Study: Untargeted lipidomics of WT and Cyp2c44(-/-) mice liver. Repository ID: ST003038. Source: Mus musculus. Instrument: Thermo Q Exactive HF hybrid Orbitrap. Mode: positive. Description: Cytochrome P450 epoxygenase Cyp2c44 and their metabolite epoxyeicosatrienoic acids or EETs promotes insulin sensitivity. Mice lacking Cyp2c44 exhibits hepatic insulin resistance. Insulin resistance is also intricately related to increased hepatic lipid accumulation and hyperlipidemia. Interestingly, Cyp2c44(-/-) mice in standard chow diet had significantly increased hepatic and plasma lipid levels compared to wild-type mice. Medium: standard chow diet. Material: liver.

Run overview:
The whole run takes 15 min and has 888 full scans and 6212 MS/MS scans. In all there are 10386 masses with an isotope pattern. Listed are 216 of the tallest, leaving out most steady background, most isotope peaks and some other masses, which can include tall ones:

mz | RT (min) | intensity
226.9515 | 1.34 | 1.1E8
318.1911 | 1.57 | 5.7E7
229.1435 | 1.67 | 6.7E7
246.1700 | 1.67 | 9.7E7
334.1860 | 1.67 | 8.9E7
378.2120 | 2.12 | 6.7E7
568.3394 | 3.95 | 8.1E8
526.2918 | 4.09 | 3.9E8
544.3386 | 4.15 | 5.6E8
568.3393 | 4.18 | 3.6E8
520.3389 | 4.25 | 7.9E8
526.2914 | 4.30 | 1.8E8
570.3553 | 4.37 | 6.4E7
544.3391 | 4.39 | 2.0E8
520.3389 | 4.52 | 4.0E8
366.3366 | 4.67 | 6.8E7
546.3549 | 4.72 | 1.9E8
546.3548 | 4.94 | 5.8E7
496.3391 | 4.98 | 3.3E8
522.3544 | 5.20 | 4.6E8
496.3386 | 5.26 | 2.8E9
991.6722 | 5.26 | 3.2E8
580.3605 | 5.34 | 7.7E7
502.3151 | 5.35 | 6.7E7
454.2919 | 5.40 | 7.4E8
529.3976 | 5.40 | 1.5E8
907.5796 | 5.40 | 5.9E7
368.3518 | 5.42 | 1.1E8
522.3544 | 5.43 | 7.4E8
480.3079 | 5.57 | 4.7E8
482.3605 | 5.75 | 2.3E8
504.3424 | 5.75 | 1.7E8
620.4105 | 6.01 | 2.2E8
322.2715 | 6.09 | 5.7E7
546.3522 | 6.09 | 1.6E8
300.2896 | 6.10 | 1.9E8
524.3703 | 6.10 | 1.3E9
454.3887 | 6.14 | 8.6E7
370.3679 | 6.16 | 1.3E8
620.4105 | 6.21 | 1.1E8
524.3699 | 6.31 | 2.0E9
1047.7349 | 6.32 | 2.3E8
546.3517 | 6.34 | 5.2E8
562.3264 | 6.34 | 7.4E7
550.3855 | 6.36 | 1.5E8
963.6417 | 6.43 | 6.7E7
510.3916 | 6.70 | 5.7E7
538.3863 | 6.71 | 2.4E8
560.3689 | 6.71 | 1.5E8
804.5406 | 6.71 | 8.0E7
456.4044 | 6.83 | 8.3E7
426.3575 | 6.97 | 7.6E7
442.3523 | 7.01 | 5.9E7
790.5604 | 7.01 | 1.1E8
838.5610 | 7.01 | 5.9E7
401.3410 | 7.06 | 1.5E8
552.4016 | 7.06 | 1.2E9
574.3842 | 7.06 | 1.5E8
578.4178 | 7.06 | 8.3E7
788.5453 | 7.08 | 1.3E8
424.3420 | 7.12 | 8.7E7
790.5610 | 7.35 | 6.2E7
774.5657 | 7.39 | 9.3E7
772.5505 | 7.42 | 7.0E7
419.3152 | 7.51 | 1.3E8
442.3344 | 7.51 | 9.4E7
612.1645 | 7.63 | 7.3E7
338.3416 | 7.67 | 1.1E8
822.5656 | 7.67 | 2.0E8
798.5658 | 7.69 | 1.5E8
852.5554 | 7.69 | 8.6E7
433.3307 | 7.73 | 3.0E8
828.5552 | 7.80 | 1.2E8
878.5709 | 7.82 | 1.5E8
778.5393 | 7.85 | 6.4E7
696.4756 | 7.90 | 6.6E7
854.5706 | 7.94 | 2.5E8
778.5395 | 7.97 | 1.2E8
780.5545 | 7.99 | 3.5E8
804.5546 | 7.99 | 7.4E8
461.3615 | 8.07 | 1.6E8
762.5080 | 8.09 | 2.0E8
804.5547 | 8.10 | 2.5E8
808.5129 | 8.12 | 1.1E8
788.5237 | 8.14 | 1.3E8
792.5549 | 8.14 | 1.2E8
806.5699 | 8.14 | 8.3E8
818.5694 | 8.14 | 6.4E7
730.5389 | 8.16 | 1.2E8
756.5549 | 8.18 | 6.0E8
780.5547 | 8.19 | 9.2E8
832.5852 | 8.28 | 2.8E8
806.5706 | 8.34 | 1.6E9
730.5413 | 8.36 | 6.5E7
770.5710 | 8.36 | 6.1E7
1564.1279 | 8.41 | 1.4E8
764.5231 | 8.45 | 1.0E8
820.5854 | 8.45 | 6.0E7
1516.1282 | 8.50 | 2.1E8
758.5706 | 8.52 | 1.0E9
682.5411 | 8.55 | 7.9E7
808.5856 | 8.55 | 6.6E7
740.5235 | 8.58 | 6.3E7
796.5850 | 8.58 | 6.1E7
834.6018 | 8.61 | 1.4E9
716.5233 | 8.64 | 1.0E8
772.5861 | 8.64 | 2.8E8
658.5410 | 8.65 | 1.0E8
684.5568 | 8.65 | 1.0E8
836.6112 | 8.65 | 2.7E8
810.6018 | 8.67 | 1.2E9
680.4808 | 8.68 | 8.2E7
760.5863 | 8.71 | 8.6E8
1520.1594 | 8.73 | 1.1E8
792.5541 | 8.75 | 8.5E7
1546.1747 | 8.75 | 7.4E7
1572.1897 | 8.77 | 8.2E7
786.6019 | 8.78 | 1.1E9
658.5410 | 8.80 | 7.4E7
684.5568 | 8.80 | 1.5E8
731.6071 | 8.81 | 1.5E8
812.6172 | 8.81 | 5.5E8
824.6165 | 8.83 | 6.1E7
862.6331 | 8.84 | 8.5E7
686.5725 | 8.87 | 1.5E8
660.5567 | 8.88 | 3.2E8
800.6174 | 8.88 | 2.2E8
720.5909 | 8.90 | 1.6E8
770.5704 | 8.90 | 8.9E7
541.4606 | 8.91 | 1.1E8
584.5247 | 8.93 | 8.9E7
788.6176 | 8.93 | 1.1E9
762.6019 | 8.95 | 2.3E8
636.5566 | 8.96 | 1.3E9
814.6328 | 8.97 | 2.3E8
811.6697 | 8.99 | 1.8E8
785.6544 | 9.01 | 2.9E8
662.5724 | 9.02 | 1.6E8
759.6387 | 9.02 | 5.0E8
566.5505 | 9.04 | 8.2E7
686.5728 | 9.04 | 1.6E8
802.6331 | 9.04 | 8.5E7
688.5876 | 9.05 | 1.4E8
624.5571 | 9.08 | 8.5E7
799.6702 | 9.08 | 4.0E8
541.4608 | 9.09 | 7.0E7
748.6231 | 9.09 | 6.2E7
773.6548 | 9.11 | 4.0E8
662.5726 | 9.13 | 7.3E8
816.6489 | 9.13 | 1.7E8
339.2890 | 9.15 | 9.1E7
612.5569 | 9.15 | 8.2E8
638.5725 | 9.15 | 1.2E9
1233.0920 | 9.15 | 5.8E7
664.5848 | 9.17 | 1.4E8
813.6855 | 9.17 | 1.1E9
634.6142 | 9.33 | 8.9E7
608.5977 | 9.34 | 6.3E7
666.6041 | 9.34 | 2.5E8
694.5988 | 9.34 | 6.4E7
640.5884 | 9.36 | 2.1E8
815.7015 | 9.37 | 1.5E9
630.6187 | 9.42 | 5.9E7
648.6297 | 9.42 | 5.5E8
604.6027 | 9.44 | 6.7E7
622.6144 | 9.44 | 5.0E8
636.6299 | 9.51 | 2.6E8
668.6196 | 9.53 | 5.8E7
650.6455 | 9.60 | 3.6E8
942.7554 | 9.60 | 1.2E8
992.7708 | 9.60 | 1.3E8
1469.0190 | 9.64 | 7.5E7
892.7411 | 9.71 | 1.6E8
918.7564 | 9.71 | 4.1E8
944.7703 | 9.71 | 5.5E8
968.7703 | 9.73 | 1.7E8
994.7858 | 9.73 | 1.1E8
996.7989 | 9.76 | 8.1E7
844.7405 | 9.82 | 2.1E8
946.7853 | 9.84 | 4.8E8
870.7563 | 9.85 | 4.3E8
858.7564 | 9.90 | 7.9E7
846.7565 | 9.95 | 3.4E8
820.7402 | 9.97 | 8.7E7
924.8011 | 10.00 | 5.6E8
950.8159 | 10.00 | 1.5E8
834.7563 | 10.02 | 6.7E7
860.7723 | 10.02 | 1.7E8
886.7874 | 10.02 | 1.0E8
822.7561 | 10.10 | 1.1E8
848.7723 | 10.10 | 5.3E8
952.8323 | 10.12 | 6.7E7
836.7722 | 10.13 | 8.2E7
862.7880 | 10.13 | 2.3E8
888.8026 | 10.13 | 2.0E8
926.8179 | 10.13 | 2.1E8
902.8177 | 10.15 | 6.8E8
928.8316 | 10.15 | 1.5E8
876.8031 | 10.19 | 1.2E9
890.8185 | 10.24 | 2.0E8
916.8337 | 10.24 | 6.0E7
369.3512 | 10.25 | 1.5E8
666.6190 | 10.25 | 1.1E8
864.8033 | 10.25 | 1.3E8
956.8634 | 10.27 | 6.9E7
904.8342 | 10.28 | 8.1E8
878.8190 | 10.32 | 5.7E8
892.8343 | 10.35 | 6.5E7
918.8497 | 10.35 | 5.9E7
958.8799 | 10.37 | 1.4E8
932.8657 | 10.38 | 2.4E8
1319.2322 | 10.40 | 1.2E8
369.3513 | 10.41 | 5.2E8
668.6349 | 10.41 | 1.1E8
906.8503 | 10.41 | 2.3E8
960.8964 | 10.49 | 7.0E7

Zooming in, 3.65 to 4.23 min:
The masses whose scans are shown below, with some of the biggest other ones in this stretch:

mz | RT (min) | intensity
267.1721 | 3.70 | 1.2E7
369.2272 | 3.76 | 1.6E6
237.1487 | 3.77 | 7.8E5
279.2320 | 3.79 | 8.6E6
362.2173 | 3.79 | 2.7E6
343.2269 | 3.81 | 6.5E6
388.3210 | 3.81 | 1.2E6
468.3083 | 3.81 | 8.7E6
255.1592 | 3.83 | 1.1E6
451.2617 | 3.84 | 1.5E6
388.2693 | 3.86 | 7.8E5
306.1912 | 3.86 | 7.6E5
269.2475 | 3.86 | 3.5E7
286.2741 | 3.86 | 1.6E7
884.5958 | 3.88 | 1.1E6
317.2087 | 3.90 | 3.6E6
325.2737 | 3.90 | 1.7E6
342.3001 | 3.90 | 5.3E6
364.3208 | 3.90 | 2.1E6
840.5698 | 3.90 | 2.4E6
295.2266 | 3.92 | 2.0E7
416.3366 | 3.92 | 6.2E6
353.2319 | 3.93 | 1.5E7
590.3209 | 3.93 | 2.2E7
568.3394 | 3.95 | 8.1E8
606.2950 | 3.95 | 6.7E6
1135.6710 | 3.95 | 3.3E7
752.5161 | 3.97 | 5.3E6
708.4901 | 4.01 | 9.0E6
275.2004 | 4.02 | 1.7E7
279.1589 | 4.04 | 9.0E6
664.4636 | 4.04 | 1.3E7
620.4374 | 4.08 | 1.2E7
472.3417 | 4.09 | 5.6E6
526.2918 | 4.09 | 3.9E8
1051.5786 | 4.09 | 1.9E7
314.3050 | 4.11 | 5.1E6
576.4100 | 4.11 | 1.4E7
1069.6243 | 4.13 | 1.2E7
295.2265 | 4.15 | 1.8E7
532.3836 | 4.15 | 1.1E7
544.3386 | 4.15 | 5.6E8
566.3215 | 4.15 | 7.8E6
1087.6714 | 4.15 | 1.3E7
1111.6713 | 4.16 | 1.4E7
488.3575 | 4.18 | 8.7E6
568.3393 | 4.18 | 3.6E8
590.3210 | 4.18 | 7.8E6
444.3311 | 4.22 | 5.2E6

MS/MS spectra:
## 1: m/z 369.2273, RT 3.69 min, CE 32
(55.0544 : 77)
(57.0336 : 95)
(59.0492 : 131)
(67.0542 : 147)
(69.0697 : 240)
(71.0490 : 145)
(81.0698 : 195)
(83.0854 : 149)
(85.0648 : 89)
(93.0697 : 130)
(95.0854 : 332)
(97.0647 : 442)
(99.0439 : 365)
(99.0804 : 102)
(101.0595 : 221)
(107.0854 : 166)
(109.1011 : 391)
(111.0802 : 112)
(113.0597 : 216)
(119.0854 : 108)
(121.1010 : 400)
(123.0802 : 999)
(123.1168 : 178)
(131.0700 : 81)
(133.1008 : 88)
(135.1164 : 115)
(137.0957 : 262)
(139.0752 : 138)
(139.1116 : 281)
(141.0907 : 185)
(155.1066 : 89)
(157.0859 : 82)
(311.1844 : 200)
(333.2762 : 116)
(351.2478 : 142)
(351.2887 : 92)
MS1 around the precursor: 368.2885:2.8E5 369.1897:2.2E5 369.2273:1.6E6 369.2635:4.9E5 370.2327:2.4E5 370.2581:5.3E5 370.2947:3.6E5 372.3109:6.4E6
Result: C20H33O6+; most likely C20H32O6 as [M+H]+. No structure assigned. A better scan would help confirm this.

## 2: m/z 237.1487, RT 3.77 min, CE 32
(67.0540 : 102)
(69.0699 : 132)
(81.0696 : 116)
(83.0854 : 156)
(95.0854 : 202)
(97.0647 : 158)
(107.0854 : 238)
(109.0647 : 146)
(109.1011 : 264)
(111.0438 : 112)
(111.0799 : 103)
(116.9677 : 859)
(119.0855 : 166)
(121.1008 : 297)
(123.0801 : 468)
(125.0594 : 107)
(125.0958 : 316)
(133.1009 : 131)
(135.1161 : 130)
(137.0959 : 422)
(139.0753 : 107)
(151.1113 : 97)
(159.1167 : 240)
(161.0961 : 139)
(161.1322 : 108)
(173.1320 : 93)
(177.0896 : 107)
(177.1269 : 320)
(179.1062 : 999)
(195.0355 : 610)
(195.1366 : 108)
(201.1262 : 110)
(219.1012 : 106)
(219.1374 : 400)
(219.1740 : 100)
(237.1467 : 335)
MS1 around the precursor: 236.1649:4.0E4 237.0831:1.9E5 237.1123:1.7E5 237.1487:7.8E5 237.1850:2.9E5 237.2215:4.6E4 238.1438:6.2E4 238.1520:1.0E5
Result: Precursor loses H2O to 219.1374, 2 H2O to 201.1262, C2H2O to 195.1366, C2H4O2 to 177.1269. Peaks explained: 179.1062 C11H15O2+, 137.0959 C9H13O+. Tentative composition C14H21O3+.

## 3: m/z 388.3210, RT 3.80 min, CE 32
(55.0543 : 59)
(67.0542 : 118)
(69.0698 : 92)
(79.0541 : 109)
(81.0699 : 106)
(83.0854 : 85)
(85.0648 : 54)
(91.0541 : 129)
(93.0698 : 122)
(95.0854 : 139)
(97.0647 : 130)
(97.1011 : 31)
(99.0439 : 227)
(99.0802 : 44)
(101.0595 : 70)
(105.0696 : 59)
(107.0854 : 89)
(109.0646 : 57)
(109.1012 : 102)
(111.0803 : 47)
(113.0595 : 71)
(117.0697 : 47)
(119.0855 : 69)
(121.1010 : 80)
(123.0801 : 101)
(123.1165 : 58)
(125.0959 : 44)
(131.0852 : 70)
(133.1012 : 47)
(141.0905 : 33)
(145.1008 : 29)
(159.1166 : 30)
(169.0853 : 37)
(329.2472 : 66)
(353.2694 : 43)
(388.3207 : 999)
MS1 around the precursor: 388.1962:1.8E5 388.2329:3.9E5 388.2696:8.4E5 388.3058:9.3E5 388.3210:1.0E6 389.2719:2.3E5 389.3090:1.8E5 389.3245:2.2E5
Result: Fragment formulas: 99.0439 C5H7O2+, 97.0647 C6H9O+, 95.0854 C7H11+, 91.0541 C7H7+. Likely the lipid FA 20:5 ester of choline (C25H42NO2, [M]+). The spectrum may be mixed.

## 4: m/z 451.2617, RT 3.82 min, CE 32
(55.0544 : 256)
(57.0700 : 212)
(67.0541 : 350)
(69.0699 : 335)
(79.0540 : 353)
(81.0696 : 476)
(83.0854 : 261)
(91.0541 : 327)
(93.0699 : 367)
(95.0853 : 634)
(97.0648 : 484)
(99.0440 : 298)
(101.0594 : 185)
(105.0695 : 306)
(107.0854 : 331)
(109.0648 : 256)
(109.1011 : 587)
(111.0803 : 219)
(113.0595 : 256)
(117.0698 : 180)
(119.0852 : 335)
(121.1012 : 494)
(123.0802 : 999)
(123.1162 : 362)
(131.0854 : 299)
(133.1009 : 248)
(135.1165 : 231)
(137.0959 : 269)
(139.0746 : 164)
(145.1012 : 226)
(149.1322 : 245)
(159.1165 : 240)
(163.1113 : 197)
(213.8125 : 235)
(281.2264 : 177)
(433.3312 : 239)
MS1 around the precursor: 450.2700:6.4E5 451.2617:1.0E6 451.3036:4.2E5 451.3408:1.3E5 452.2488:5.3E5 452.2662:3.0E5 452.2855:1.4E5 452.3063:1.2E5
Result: Small ions: 109.1011 C8H13+, 95.0853 C7H11+, 93.0699 C7H9+, 81.0696 C6H9+, 79.0540 C6H7+. Candidate ion formulas, none certain: C25H40O5P+, score 0.31; C32H35O2+, score 0.11; C24H39N2O4S+, score 0.11. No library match.

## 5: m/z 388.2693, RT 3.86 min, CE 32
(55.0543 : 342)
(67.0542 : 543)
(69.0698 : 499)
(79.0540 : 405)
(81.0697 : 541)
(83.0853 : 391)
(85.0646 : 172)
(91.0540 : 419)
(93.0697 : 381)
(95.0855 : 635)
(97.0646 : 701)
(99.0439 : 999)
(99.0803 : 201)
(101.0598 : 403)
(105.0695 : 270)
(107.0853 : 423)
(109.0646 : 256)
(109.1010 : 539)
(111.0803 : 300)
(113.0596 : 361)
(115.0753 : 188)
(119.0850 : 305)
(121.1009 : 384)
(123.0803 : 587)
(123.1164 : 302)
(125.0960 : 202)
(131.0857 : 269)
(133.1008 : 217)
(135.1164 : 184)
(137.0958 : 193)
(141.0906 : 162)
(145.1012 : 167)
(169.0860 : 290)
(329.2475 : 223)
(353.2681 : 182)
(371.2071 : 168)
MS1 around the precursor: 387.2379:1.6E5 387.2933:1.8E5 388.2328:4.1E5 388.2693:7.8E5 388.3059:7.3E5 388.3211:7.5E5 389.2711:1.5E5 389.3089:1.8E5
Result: C20H38NO6+; most likely C20H34O6 as [M+NH4]+. No structure assigned. The spectrum may be mixed.

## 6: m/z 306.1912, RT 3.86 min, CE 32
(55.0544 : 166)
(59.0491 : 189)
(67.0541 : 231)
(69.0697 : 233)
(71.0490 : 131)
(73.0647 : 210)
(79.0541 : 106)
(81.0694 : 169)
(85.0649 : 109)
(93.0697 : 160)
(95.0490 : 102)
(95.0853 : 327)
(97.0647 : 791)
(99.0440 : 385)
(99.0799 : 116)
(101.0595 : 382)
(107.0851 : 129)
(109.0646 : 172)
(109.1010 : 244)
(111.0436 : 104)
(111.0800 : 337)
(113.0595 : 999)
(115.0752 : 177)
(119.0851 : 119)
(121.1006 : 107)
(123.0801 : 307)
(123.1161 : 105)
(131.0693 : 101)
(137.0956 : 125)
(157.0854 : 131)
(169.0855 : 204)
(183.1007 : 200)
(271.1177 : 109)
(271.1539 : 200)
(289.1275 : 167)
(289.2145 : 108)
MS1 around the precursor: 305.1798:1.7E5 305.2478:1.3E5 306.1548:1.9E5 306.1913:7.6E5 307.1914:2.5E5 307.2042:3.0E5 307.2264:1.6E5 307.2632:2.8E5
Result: Precursor loses H2O + NH3 to 271.1539. Assigned ions: 113.0595 C6H9O2+, 97.0647 C6H9O+. C14H28NO6+; most likely C14H24O6 as [M+NH4]+. No structure assigned.

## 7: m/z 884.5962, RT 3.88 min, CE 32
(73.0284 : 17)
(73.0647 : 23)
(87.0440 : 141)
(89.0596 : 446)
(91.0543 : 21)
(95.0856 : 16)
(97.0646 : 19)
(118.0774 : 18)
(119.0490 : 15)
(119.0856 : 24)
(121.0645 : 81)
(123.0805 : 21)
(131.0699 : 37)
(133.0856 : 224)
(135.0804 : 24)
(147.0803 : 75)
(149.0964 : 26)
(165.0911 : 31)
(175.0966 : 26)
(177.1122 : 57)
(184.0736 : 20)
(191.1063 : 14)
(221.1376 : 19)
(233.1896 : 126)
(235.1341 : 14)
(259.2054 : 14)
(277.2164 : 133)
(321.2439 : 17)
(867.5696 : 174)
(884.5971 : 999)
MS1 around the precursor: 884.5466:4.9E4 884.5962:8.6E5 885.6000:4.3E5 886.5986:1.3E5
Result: Precursor loses NH3 to 867.5696. Tentatively CC(C)(C)CC(C)(C)c1ccc(OCCOCCOCCOCCOCCOCCOCCOCCOCCOCCOCCOCCOCCOCCOCCO)cc1 (C44H82O16, [M+NH4]+).
Chance of each structure for C44H82O16 [M+NH4]+: CC(C)(C)CC(C)(C)c1ccc(OCCOCCOCCOCCOCCOCCOCCOCCOCCOCCOCCOCCOCCOCCOCCO)cc1: 0.55 | none of these: 0.45

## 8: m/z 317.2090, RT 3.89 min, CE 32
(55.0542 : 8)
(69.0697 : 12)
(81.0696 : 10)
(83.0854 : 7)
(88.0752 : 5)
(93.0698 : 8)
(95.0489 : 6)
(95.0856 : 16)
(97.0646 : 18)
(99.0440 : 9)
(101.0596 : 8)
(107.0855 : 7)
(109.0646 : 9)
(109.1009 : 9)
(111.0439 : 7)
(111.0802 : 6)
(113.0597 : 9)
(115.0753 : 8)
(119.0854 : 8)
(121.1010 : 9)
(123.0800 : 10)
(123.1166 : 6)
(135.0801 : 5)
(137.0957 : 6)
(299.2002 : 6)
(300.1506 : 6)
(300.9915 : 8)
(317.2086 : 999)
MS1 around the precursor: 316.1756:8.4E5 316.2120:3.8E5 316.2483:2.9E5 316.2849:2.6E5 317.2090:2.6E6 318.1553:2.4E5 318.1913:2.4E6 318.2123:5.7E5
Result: Tentative composition C18H30NaO3+.

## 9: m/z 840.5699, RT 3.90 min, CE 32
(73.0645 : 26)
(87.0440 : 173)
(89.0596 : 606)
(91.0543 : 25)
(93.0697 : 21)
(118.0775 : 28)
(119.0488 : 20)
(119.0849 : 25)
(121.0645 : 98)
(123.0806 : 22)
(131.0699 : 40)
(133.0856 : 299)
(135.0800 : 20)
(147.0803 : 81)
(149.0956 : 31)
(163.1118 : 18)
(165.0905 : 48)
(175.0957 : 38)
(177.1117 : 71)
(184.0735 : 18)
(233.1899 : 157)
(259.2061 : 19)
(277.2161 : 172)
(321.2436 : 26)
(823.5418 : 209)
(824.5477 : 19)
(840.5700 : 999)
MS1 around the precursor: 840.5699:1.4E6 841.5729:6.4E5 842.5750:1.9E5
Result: Precursor loses NH3 to 823.5418. Fragments: 133.0856 C6H13O3+, 89.0596 C4H9O2+. C42H82NO15+; most likely C42H78O15 as [M+NH4]+. No structure assigned.

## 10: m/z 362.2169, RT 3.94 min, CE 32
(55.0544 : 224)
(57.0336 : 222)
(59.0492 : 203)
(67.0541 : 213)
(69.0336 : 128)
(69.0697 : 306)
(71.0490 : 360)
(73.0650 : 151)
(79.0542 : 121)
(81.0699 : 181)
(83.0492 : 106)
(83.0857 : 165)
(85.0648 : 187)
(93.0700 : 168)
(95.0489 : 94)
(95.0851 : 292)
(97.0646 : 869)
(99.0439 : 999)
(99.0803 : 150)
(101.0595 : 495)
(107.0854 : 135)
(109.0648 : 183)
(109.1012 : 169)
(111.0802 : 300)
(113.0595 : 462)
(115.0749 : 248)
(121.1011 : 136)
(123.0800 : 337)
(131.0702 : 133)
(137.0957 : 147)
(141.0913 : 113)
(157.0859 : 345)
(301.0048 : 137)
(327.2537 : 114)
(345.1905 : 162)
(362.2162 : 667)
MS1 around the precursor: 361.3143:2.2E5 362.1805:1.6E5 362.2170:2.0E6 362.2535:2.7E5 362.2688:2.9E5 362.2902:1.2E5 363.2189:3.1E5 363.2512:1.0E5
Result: Fragment formulas: 157.0859 C8H13O3+, 113.0595 C6H9O2+, 101.0595 C5H9O2+, 99.0439 C5H7O2+, 97.0646 C6H9O+, 71.0490 C4H7O+. Tentative composition C17H32NO7+.

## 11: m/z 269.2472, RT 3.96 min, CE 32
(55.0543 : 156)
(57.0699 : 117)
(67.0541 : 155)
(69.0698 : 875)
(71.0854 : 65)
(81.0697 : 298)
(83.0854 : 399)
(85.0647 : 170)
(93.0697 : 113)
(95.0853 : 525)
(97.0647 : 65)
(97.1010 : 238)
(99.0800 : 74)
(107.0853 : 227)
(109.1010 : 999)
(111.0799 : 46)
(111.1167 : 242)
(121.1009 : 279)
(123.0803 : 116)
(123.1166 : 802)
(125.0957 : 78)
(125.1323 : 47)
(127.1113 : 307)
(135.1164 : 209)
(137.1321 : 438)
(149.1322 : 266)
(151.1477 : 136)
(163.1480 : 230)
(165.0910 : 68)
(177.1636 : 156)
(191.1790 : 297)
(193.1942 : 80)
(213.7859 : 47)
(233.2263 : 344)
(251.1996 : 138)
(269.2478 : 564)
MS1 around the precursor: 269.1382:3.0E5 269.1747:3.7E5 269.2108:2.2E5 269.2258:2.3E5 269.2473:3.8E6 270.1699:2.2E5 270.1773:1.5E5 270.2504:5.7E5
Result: Fragment formulas: 109.1010 C8H13+, 95.0853 C7H11+, 69.0698 C5H9+. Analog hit: FA 18:1 | [M+H]+ | delta -14.0157 | -CH2. Likely C17H32O2, observed as [M+H]+. Reads as one CH2 fewer (demethylated form or lower homolog). The scaffold is a hypothesis.

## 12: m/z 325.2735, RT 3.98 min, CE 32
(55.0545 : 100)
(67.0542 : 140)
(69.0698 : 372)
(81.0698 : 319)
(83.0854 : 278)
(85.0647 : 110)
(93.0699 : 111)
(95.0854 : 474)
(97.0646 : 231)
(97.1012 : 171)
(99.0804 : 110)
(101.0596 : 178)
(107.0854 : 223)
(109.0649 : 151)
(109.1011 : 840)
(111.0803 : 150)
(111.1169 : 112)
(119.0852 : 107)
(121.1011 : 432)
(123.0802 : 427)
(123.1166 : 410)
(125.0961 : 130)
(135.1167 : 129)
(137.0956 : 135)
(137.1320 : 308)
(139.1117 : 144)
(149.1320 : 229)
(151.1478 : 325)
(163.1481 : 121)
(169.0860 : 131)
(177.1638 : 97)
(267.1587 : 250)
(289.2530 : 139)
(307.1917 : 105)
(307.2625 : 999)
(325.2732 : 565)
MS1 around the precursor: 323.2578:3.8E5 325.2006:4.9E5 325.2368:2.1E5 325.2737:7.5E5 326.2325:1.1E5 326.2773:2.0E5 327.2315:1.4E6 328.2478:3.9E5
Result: Level 3: related to FA 18:1, with +C2H2O (+42.0106 Da). Formula C20H36O3, [M+H]+. The scaffold is a hypothesis.

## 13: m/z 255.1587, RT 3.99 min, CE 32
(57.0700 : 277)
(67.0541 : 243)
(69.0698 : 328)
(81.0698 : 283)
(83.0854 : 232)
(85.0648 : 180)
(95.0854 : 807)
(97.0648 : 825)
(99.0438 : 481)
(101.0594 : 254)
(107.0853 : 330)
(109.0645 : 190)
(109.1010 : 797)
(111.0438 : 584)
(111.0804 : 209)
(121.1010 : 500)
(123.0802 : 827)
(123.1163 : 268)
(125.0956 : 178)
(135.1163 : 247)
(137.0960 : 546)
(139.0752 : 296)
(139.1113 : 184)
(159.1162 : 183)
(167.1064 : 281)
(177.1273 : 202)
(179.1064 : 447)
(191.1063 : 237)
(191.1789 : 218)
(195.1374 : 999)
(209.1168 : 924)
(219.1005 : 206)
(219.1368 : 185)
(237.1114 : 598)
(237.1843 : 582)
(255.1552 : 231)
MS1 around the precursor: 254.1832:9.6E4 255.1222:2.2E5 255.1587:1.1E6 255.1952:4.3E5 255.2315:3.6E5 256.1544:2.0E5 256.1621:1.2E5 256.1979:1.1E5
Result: The ion is C14H23O4+. This ion alone may not settle the call.

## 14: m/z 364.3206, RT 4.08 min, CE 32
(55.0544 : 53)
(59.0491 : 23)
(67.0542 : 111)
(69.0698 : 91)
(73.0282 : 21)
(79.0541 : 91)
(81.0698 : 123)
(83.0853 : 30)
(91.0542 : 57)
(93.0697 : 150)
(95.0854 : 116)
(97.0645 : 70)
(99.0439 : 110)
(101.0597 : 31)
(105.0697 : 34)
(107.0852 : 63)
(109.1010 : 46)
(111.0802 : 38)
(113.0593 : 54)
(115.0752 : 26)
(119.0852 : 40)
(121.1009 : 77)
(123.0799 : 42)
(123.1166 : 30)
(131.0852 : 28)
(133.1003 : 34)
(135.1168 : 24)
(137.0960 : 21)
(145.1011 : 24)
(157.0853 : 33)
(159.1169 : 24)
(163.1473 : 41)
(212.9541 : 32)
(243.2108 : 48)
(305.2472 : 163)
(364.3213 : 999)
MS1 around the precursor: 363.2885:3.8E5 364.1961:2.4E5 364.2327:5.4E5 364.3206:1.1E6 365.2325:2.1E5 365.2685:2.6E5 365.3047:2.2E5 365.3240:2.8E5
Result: C23H42NO2+; most likely C23H42NO2 as [M]+. No structure assigned.

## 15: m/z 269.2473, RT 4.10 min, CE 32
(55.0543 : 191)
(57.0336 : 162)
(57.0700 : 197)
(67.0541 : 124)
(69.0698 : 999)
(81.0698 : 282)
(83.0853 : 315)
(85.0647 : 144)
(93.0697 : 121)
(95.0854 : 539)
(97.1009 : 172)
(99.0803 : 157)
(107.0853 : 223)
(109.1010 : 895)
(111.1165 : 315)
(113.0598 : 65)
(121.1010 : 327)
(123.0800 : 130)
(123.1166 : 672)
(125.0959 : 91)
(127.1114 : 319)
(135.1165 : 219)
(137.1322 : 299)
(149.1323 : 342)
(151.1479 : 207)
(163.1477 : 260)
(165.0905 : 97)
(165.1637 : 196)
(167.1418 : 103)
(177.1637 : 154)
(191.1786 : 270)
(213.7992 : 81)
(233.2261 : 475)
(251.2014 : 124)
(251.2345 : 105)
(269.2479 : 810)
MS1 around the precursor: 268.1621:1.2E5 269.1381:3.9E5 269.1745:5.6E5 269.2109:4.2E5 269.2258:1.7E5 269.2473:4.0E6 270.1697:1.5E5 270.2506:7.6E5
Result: The ion is C17H33O2+.

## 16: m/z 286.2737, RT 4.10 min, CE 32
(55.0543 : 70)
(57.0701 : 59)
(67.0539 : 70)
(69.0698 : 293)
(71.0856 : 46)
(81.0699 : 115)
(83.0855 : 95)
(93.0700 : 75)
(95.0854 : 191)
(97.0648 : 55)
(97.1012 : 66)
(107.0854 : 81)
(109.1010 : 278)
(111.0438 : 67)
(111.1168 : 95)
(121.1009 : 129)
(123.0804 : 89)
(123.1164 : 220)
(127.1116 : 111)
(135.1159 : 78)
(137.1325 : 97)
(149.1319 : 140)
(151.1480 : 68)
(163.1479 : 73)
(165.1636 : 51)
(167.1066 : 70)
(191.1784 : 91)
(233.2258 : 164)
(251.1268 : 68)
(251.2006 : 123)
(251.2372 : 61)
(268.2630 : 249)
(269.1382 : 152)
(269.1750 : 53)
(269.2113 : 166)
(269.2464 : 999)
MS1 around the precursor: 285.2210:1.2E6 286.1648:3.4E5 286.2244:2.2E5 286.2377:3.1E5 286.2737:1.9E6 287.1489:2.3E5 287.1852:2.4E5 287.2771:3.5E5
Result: Elutes with scan 11, and together they fit one molecule, C17H32O2, as [M+H]+ there and [M+NH4]+ here. The ion is then C17H36NO2+.

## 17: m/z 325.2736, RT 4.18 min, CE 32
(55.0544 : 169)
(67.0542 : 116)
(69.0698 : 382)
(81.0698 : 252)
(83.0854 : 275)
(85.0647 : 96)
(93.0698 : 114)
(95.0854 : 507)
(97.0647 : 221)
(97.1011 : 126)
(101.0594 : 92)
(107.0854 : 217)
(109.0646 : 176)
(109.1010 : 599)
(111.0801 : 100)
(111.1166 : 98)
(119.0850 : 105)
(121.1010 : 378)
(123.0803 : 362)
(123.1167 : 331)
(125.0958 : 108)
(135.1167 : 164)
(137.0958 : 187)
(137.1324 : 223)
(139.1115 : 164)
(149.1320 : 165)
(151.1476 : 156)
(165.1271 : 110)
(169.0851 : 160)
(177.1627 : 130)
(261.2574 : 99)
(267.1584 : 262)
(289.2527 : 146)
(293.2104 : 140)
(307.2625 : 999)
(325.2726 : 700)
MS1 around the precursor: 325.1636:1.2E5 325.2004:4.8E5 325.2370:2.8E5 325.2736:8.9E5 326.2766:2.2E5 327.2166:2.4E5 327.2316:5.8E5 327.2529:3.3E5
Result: The ion is C20H37O3+.

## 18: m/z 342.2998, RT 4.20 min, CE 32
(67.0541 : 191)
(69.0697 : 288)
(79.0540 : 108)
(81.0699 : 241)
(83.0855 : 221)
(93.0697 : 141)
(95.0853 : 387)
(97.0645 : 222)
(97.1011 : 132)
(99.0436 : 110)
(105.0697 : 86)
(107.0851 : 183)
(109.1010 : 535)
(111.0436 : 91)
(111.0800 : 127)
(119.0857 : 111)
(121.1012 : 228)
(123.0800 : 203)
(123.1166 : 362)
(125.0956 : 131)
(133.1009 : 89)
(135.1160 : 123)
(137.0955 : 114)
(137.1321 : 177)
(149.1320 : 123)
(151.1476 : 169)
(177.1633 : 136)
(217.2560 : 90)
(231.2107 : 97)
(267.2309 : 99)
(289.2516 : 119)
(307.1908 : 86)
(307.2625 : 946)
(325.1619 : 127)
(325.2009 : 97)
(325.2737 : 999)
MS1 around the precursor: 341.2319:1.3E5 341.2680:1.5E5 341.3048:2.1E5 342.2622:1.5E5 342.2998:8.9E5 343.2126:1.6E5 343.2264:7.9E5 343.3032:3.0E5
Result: This mass peaks at the same time as that of scan 12, and the two masses fit one molecule, C20H36O3, as [M+H]+ there and [M+NH4]+ here. The ion is then C20H40NO3+.

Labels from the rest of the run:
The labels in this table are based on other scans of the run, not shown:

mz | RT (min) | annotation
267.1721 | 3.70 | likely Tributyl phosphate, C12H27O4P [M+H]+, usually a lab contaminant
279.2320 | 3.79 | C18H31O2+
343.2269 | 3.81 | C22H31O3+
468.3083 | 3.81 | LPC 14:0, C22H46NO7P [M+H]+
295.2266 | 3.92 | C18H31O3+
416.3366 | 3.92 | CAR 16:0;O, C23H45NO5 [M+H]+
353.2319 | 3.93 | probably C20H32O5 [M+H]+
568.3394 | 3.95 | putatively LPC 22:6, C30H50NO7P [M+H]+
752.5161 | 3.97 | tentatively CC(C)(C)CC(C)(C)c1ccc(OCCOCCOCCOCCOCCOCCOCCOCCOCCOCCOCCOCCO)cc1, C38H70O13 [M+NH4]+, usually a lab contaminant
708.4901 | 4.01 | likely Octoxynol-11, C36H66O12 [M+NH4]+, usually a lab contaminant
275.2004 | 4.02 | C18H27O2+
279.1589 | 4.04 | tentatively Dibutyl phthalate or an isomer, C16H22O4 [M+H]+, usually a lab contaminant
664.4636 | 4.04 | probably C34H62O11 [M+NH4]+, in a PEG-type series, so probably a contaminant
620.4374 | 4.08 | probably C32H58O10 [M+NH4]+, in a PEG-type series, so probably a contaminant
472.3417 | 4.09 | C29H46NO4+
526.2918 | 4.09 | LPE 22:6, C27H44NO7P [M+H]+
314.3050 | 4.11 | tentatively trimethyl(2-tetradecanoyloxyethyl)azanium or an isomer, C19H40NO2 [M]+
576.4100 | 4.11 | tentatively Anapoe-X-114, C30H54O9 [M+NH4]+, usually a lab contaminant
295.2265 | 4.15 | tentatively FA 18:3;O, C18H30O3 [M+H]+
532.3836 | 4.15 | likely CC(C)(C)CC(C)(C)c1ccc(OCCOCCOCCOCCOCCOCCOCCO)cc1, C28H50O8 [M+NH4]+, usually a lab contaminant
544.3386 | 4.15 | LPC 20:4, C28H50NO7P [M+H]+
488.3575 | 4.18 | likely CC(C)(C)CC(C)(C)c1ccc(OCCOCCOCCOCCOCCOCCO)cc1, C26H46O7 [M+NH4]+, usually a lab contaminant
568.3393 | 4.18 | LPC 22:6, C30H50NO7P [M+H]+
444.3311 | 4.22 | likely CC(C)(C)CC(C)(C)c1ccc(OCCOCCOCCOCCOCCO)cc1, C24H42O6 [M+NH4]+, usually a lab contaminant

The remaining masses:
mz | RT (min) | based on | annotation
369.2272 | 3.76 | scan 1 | probably C20H32O6 [M+H]+
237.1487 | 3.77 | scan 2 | tentatively C14H21O3+
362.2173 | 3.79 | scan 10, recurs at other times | tentatively C17H32NO7+ (perhaps background, or a peak's tail)
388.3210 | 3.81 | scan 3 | likely FA 20:5 ester of choline, C25H42NO2 [M]+ (the spectrum may be mixed)
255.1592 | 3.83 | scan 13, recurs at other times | probably C14H23O4+ (perhaps background, or a peak's tail)
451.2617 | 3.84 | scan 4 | not assigned
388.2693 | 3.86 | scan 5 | probably C20H34O6 [M+NH4]+ (the spectrum may be mixed)
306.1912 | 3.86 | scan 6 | probably C14H24O6 [M+NH4]+
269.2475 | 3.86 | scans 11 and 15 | probably C17H32O2 [M+H]+
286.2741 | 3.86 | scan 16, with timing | probably [M+NH4]+ of the molecule that gives 269.2475 (C17H32O2)
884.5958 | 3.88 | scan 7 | tentatively CC(C)(C)CC(C)(C)c1ccc(OCCOCCOCCOCCOCCOCCOCCOCCOCCOCCOCCOCCOCCOCCOCCO)cc1, C44H82O16 [M+NH4]+, usually a lab contaminant
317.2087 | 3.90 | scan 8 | tentatively C18H30NaO3+
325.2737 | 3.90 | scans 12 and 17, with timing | probably [M+H]+ of the molecule that gives 342.3001 (C20H36O3)
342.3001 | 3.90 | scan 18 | probably C20H36O3 [M+NH4]+
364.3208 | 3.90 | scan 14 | probably C23H42NO2 [M]+
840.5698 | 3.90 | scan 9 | probably C42H78O15 [M+NH4]+
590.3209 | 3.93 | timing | probably [M+Na]+ of the molecule that gives 568.3394 (putatively LPC 22:6)
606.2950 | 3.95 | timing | probably [M+K]+ of the molecule that gives 568.3394 (putatively LPC 22:6)
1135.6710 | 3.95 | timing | probably [2M+H]+ of the molecule that gives 568.3394 (putatively LPC 22:6)
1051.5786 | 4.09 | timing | probably [2M+H]+ of the molecule that gives 526.2918 (LPE 22:6)
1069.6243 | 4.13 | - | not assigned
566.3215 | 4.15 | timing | probably [M+Na]+ of the molecule that gives 544.3386 (LPC 20:4)
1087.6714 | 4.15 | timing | probably [2M+H]+ of the molecule that gives 544.3386 (LPC 20:4)
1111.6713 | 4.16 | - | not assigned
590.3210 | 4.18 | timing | probably [M+Na]+ of the molecule that gives 568.3393 (LPC 22:6)

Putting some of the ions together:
- At 3.86 min, 2 masses probably come from one molecule, C17H32O2: 269.2475 [M+H]+ and 286.2741 [M+NH4]+.
- At 3.90 min, 2 masses probably come from one molecule, C20H36O3: 342.3001 [M+NH4]+ and 325.2737 [M+H]+.
- At 3.95 min, 4 masses probably come from one molecule, putatively LPC 22:6 (C30H50NO7P): 568.3394 [M+H]+, 590.3209 [M+Na]+, 606.2950 [M+K]+ and 1135.6710 [2M+H]+.
- At 4.09 min, 2 masses probably come from one molecule, LPE 22:6 (C27H44NO7P): 526.2918 [M+H]+ and 1051.5786 [2M+H]+.
- At 4.15 min, 3 masses probably come from one molecule, LPC 20:4 (C28H50NO7P): 544.3386 [M+H]+, 566.3215 [M+Na]+ and 1087.6714 [2M+H]+.
- At 4.18 min, 2 masses probably come from one molecule, LPC 22:6 (C30H50NO7P): 568.3393 [M+H]+ and 590.3210 [M+Na]+.